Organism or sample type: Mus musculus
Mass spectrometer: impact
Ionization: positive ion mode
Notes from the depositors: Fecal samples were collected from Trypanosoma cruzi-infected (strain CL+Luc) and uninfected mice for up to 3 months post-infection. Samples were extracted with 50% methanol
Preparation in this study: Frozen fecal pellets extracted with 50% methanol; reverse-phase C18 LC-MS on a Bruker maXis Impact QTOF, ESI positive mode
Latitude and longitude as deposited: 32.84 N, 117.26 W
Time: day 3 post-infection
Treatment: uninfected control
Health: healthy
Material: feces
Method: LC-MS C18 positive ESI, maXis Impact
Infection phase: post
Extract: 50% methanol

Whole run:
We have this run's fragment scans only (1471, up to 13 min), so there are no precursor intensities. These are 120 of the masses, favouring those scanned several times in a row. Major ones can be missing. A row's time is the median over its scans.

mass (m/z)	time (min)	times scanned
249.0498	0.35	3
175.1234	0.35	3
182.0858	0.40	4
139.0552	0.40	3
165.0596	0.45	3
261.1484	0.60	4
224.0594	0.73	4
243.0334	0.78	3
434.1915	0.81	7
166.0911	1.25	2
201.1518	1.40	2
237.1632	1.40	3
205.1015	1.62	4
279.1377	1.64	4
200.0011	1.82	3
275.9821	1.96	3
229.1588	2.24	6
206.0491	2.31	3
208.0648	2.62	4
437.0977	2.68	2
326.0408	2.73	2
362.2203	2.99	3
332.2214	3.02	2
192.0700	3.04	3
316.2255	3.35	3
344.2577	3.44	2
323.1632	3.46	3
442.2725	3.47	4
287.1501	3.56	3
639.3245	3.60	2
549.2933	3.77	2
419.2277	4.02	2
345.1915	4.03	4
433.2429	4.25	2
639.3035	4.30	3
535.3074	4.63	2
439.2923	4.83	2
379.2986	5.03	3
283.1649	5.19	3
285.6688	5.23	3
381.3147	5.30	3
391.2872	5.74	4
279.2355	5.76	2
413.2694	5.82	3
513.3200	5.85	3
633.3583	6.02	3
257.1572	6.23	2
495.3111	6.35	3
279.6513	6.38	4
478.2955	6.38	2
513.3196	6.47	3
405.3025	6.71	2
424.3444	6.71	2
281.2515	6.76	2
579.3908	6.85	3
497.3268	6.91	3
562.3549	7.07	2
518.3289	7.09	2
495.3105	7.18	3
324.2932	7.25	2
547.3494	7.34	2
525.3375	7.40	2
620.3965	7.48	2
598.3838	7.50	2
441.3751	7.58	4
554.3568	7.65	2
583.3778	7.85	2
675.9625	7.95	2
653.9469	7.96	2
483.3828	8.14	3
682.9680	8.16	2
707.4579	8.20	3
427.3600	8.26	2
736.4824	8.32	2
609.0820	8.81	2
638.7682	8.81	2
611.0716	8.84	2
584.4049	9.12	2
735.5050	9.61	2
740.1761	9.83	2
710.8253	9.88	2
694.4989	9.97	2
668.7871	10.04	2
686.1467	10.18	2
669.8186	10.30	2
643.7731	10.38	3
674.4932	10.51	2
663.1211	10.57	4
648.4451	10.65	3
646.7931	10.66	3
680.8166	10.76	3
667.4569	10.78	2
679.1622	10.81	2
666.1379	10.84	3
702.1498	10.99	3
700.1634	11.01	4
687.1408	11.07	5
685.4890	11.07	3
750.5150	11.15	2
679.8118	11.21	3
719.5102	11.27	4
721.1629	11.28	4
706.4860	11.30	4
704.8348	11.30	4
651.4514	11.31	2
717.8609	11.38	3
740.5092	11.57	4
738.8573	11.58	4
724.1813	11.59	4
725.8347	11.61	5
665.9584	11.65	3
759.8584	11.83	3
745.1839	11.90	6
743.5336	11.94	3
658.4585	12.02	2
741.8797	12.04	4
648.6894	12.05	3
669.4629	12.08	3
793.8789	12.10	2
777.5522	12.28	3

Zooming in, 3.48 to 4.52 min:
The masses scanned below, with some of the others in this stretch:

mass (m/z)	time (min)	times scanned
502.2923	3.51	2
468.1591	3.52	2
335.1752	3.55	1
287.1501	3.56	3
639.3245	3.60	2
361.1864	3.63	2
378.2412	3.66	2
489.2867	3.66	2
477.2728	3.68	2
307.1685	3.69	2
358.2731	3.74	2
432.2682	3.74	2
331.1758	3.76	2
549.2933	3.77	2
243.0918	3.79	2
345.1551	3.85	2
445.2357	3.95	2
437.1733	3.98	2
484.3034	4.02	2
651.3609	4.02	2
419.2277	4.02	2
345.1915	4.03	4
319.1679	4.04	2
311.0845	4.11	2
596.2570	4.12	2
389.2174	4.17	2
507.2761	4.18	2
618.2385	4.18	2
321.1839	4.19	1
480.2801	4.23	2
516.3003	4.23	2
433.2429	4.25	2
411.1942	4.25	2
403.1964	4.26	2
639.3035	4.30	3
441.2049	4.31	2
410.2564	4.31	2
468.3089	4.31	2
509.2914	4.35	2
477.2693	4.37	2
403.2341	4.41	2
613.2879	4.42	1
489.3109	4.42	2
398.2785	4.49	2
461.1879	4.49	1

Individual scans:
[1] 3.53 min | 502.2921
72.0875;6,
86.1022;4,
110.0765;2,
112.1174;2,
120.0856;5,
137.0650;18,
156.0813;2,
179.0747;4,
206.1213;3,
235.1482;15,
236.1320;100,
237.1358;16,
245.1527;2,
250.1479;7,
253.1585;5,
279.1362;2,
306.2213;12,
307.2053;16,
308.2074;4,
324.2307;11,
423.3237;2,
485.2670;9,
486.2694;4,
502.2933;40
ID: Best ion formula, uncertain: C27H40N3O6+. Confidence 0.60.
Annotated peaks:
235.1482 = C18H19+
324.2307 = C17H30N3O3+
485.2670 = C27H37N2O6+ loss of NH3
502.2933 = precursor
Possible structures for C27H39N3O6 [M+H]+ (probability):
COc1cc(CCC(=O)NCCCN(CCCCN)C(=O)CCc2ccc(O)c(OC)c2)ccc1O (in silico) 9%
COc1cc(CCC(=O)NCCCCNCCCNC(=O)CCc2ccc(O)c(OC)c2)ccc1O (in silico) 4%
something else 87%

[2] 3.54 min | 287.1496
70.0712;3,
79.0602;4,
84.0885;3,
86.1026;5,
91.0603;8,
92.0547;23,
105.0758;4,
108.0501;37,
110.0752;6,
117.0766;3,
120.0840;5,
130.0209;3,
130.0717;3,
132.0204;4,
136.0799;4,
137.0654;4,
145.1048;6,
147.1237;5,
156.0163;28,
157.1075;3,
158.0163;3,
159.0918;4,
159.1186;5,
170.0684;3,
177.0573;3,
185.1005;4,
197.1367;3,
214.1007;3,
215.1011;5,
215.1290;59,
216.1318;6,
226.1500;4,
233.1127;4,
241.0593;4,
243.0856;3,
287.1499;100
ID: Best ion formula, uncertain: C12H24NaO6+. This scan alone may not settle the call.

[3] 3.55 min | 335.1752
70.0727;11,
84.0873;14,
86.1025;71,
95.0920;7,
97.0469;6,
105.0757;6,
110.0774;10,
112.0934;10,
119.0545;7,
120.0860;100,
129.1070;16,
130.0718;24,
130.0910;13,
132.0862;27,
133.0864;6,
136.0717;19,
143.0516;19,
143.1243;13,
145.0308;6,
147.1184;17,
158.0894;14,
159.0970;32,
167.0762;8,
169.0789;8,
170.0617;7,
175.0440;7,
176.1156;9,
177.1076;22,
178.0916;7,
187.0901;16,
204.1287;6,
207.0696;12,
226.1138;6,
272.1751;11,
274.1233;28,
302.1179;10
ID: Best ion formula, uncertain: C16H23N4O4+. This scan alone may not settle the call. Some main peaks are unassigned, so the spectrum may be mixed.

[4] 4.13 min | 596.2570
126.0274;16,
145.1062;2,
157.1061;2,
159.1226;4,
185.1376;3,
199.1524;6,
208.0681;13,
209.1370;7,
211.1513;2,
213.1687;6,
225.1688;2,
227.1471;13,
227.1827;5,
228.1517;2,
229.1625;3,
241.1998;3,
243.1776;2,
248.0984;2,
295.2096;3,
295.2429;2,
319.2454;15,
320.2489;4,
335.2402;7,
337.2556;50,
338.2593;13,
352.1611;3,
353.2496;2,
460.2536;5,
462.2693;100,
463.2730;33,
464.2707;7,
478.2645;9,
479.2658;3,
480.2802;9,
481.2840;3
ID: [M+H]+ of C26H45NO10S2; a weak lead is 3-Sulfocholyltaurine, CC(CCC(=O)NCCS(=O)(=O)O)C1CCC2C3C(O)CC4CC(OS(=O)(=O)O)CCC4(C)C3CC(O)C12C or something close to it. Confidence 0.52. Likely class: Steroids and steroid derivatives.
Annotated peaks:
159.1226 = C9H19S+
199.1524 = C12H23S+
209.1370 = C13H21S+
213.1687 = C13H25S+
227.1471 = C13H23OS+
Possible structures for C26H45NO10S2 [M+H]+ (probability):
3-Sulfocholyltaurine, CC(CCC(=O)NCCS(=O)(=O)O)C1CCC2C3C(O)CC4CC(OS(=O)(=O)O)CCC4(C)C3CC(O)C12C 40%
CC(CCC(=O)NCCS(=O)(=O)O)C1CCC2C3C(OS(=O)(=O)O)CC4CC(O)CCC4(C)C3CC(O)C12C 13%
CC(CCC(=O)NCCS(=O)(=O)O)C1CCC2C3C(OS(=O)(=O)O)C(O)C4CC(O)CCC4(C)C3CCC12C 6%
something else 41%

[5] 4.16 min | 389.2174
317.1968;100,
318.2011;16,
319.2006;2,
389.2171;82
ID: Likely formula C17H34O8 ([M+Na]+, ion C17H34NaO8+). This scan alone may not settle the call. Confidence 0.76.
Possible structures for C17H34O8 [M+Na]+ (probability):
CCCCOCCOCCOCCOCCOCCOCCC(=O)O 23%
something else 77%

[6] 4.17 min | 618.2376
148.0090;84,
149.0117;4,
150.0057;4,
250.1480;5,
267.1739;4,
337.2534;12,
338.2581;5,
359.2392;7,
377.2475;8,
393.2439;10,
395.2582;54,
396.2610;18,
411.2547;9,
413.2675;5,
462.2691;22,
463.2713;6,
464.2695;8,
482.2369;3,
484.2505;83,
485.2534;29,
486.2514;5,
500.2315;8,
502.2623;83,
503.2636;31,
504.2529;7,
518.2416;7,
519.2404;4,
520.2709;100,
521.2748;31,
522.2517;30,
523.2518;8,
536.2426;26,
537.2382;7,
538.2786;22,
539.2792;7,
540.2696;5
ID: Comes out with scan 4, and the two masses fit one molecule, C26H45NO10S2, as [M+H]+ there and [M+Na]+ here. So this ion is probably C26H45NNaO10S2+.
Annotated peaks:
250.1480 = C11H24NO3S+
413.2675 = C24H38NaO4+
523.2518 = C25H40NaO10+ loss of CH5NS2
536.2426 = C24H42NO8S2+ loss of C2H3NaO2

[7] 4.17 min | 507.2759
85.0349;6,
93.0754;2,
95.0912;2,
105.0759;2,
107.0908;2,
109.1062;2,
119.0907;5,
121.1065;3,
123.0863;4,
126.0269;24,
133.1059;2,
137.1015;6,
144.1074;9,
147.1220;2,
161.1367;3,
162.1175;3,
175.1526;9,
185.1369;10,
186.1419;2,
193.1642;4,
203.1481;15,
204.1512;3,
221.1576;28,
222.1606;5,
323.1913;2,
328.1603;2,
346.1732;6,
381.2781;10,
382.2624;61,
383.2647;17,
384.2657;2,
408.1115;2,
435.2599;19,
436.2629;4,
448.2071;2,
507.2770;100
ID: Best ion formula, uncertain: C23H43N2O8S+. Confidence 0.51.
Annotated peaks:
119.0907 = C6H15S+
161.1367 = C9H21S+
185.1369 = C11H21S+
203.1481 = C11H23OS+
221.1576 = C11H25O2S+
328.1603 = C16H26NO4S+
346.1732 = C16H28NO5S+
507.2770 = precursor

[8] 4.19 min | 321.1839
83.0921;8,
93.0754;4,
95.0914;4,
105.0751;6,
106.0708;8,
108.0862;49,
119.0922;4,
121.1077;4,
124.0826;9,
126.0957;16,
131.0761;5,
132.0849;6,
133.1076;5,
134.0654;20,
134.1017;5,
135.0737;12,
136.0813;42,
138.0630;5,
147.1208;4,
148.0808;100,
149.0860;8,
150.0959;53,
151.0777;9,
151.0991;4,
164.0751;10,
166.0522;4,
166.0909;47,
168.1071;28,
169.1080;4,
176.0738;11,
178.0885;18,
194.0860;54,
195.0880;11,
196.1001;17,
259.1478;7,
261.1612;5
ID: Best ion formula, uncertain: C17H25N2O4+. This spectrum alone may not be enough to confirm it. Some main peaks are unassigned, so the spectrum may be mixed.

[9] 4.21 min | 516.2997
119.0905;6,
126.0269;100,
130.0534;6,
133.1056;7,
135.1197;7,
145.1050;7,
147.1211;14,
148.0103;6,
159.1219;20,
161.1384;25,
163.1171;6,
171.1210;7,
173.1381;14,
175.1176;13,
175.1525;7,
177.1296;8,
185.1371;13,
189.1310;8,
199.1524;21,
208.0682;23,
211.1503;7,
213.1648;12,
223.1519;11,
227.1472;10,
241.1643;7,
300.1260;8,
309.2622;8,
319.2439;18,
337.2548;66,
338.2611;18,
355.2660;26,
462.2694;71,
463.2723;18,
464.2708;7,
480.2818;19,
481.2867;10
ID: Ion formula C26H46NO7S+; adduct and structure open. Confidence 1.00. Likely class: Steroids and steroid derivatives.
Annotated peaks:
119.0905 = C6H15S+
133.1056 = C7H17S+
145.1050 = C8H17S+
147.1211 = C8H19S+
159.1219 = C9H19S+
161.1384 = C9H21S+
163.1171 = C8H19OS+
171.1210 = C10H19S+
173.1381 = C10H21S+
175.1176 = C9H19OS+
177.1296 = C12H17O+
185.1371 = C11H21S+
189.1310 = C10H21OS+
199.1524 = C12H23S+
211.1503 = C16H19+
213.1648 = C16H21+
223.1519 = C14H23S+
227.1472 = C13H23OS+
241.1643 = C14H25OS+
319.2439 = C24H31+
337.2548 = C24H33O+
462.2694 = C26H40NO4S+ loss of 3 H2O
464.2708 = C22H42NO7S+ loss of C4H4
480.2818 = C26H42NO5S+ loss of 2 H2O

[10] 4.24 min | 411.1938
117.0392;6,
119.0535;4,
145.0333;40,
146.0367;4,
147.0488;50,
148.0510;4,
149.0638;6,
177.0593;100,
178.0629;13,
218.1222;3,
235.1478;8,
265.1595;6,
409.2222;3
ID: Tentatively COc1cc(C=CC(=O)NCCCCNC(=O)C=Cc2ccc(O)cc2)ccc1O (C23H26N2O5, [M+H]+).

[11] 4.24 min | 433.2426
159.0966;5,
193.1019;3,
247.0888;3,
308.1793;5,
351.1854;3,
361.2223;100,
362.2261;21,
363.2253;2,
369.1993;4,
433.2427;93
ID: Best ion formula, uncertain: C19H38NaO9+. Confidence 0.86.
Possible structures for C19H38O9 [M+Na]+ (probability):
CCCCOCCOCCOCCOCCOCCOCCOCCC(=O)O 23%
something else 77%

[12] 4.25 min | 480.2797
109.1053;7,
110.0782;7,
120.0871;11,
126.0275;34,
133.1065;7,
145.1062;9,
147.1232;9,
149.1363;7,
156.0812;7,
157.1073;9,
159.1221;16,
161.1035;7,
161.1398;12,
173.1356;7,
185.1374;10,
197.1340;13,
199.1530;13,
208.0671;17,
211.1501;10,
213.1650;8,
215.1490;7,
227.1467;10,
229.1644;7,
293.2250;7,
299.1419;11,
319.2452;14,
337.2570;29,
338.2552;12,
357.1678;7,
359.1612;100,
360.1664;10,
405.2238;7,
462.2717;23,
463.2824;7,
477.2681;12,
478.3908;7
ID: Best ion formula, uncertain: C26H42NO5S+. Some main peaks are unassigned, so the spectrum may be mixed.

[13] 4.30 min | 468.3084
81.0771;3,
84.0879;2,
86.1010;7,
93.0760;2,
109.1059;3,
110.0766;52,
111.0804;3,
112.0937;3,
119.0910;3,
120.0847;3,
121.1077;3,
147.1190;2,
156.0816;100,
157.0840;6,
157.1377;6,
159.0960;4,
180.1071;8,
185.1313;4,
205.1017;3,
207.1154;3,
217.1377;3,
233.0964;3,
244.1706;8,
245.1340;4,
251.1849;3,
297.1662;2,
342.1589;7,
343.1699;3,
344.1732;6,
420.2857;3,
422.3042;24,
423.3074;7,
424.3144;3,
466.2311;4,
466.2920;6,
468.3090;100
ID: Likely formula C24H41N3O6 ([M+H]+, ion C24H42N3O6+). This scan alone may not settle the call. Confidence 0.72.
Annotated peaks:
156.0816 = C11H10N+
244.1706 = C16H22NO+
422.3042 = C23H40N3O4+ loss of CH2O2
468.3090 = precursor

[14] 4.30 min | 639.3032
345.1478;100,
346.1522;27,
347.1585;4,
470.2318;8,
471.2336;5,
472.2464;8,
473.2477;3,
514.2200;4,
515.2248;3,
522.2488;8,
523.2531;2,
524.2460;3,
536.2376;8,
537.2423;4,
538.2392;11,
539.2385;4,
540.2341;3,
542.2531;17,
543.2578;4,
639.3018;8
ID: Likely formula C33H42N4O9 ([M+H]+, ion C33H43N4O9+). Confidence 0.72. Likely class: Tetrapyrroles and derivatives. This scan alone may not settle the call.
Annotated peaks:
472.2464 = C25H34N3O6+
536.2376 = C29H34N3O7+
538.2392 = C32H32N3O5+
539.2385 = C29H35N2O8+
542.2531 = C28H36N3O8+ loss of C5H7NO
639.3018 = precursor

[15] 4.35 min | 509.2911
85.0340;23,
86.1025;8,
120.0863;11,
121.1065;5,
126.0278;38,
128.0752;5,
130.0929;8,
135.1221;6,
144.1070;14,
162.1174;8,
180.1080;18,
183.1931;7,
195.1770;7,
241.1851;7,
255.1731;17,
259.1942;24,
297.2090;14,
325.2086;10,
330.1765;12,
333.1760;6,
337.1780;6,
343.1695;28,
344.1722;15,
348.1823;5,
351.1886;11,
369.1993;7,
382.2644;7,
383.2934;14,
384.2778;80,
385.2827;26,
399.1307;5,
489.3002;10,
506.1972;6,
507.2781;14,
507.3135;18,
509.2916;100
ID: Likely formula C23H44N2O8S ([M+H]+, ion C23H45N2O8S+). Confidence 0.89. Likely class: Fatty Acyls.
Annotated peaks:
120.0863 = C5H14NS+
180.1080 = C7H18NO2S+
195.1770 = C13H23O+
255.1731 = C13H23N2O3+
297.2090 = C17H29O4+
330.1765 = C16H28NO4S+
333.1760 = C16H29O5S+
337.1780 = C14H29N2O5S+
344.1722 = C16H26NO7+
351.1886 = C16H31O6S+
369.1993 = C16H33O7S+
383.2934 = C21H39N2O4+
384.2778 = C21H38NO5+
509.2916 = precursor
Possible structures for C23H44N2O8S [M+H]+ (probability):
C[N+](C)(C)CC(CC(=O)[O-])OC(=O)CCCCCCCCCCCCC(=O)NCCS(=O)(=O)O (in silico) 22%
something else 78%

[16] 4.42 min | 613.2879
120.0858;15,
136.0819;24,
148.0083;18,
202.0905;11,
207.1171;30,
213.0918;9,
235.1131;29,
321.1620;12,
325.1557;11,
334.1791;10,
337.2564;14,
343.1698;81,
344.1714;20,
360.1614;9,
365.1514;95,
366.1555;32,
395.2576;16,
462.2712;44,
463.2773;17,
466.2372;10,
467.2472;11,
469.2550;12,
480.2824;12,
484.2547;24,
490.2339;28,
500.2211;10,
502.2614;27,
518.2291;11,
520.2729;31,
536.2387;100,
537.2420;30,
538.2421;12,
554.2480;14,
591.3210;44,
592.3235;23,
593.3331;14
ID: Best ion formula, uncertain: C26H49N2O10S2+. Another ion of the same compound would help confirm this. Confidence 0.67.
Annotated peaks:
120.0858 = C5H14NS+
148.0083 = C4H6NO3S+
202.0905 = C9H16NO2S+
325.1557 = C19H21N2O3+
343.1698 = C16H27N2O4S+
490.2339 = C23H40NO6S2+
518.2291 = C24H40NO7S2+
536.2387 = C24H42NO8S2+ loss of C2H7NO2
554.2480 = C24H44NO9S2+ loss of C2H5NO

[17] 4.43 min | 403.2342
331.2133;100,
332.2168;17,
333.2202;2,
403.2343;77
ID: Likely formula C18H36O8 ([M+Na]+, ion C18H36NaO8+). Confidence 0.85.

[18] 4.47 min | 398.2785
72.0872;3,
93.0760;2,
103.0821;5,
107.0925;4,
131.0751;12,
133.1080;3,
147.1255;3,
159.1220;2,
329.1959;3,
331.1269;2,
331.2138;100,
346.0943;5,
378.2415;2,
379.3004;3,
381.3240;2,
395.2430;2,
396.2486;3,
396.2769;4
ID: Comes out with scan 17, and together they fit one molecule, C18H36O8, as [M+Na]+ there and [M+NH4]+ here. That would make the ion C18H40NO8+.
Annotated peaks:
331.2138 = C17H31O6+

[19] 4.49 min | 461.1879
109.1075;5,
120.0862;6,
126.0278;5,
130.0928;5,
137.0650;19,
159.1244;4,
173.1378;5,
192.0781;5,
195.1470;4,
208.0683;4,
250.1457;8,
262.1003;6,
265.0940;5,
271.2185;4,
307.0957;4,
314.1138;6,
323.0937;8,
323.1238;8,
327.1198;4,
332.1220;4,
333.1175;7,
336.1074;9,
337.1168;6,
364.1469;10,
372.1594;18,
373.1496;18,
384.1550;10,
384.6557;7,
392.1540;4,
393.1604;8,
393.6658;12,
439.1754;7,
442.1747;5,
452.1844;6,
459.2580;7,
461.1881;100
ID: Candidate ion formulas, none certain: C22H29N4O5S+, score 0.09. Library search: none.

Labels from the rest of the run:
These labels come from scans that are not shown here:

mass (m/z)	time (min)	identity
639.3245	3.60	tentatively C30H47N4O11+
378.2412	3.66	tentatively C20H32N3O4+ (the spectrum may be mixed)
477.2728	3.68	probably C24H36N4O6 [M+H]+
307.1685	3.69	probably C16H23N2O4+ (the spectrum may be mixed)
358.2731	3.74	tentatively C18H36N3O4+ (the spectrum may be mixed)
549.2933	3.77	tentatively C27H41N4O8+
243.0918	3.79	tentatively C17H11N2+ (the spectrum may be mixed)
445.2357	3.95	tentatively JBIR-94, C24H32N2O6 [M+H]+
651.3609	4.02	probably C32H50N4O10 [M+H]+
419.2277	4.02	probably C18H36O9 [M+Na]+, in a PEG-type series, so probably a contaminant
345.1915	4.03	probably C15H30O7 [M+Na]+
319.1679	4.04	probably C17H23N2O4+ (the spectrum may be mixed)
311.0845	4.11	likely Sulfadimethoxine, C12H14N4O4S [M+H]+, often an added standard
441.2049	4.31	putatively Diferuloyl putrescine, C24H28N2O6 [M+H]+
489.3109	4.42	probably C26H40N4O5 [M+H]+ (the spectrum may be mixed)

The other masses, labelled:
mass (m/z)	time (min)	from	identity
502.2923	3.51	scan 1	tentatively C27H40N3O6+
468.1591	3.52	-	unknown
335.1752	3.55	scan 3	tentatively C16H23N4O4+ (the spectrum may be mixed)
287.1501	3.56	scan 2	tentatively C12H24NaO6+, in a PEG-type series, so probably a contaminant
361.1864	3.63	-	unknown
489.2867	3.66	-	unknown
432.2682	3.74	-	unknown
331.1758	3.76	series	likely a PEG-type polymer or detergent, in a series 44.026 Da apart in neutral mass
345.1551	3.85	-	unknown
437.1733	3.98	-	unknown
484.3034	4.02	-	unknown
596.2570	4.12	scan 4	tentatively 3-Sulfocholyltaurine or an isomer, C26H45NO10S2 [M+H]+
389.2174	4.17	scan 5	probably C17H34O8 [M+Na]+
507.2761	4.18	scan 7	tentatively C23H43N2O8S+
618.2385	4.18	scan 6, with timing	probably [M+Na]+ of the molecule that gives 596.2570 (tentatively 3-Sulfocholyltaurine or an isomer)
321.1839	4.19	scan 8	tentatively C17H25N2O4+ (the spectrum may be mixed)
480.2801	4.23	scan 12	tentatively C26H42NO5S+ (the spectrum may be mixed)
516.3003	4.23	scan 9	C26H46NO7S+
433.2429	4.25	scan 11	tentatively C19H38NaO9+
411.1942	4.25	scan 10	tentatively COc1cc(C=CC(=O)NCCCCNC(=O)C=Cc2ccc(O)cc2)ccc1O, C23H26N2O5 [M+H]+
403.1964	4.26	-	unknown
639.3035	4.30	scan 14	probably C33H42N4O9 [M+H]+
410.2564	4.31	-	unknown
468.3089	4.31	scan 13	probably C24H41N3O6 [M+H]+
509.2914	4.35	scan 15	probably C23H44N2O8S [M+H]+
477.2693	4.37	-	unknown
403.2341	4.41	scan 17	probably C18H36O8 [M+Na]+
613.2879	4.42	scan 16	tentatively C26H49N2O10S2+
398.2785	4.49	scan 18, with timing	probably [M+NH4]+ of the molecule that gives 403.2341 (C18H36O8)
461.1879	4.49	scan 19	unknown

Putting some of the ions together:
- At 4.12 min, 2 masses probably come from one molecule, tentatively 3-Sulfocholyltaurine or an isomer (C26H45NO10S2): 596.2570 [M+H]+ and 618.2385 [M+Na]+.
- At 4.41 min, 2 masses probably come from one molecule, C18H36O8: 403.2341 [M+Na]+ and 398.2785 [M+NH4]+.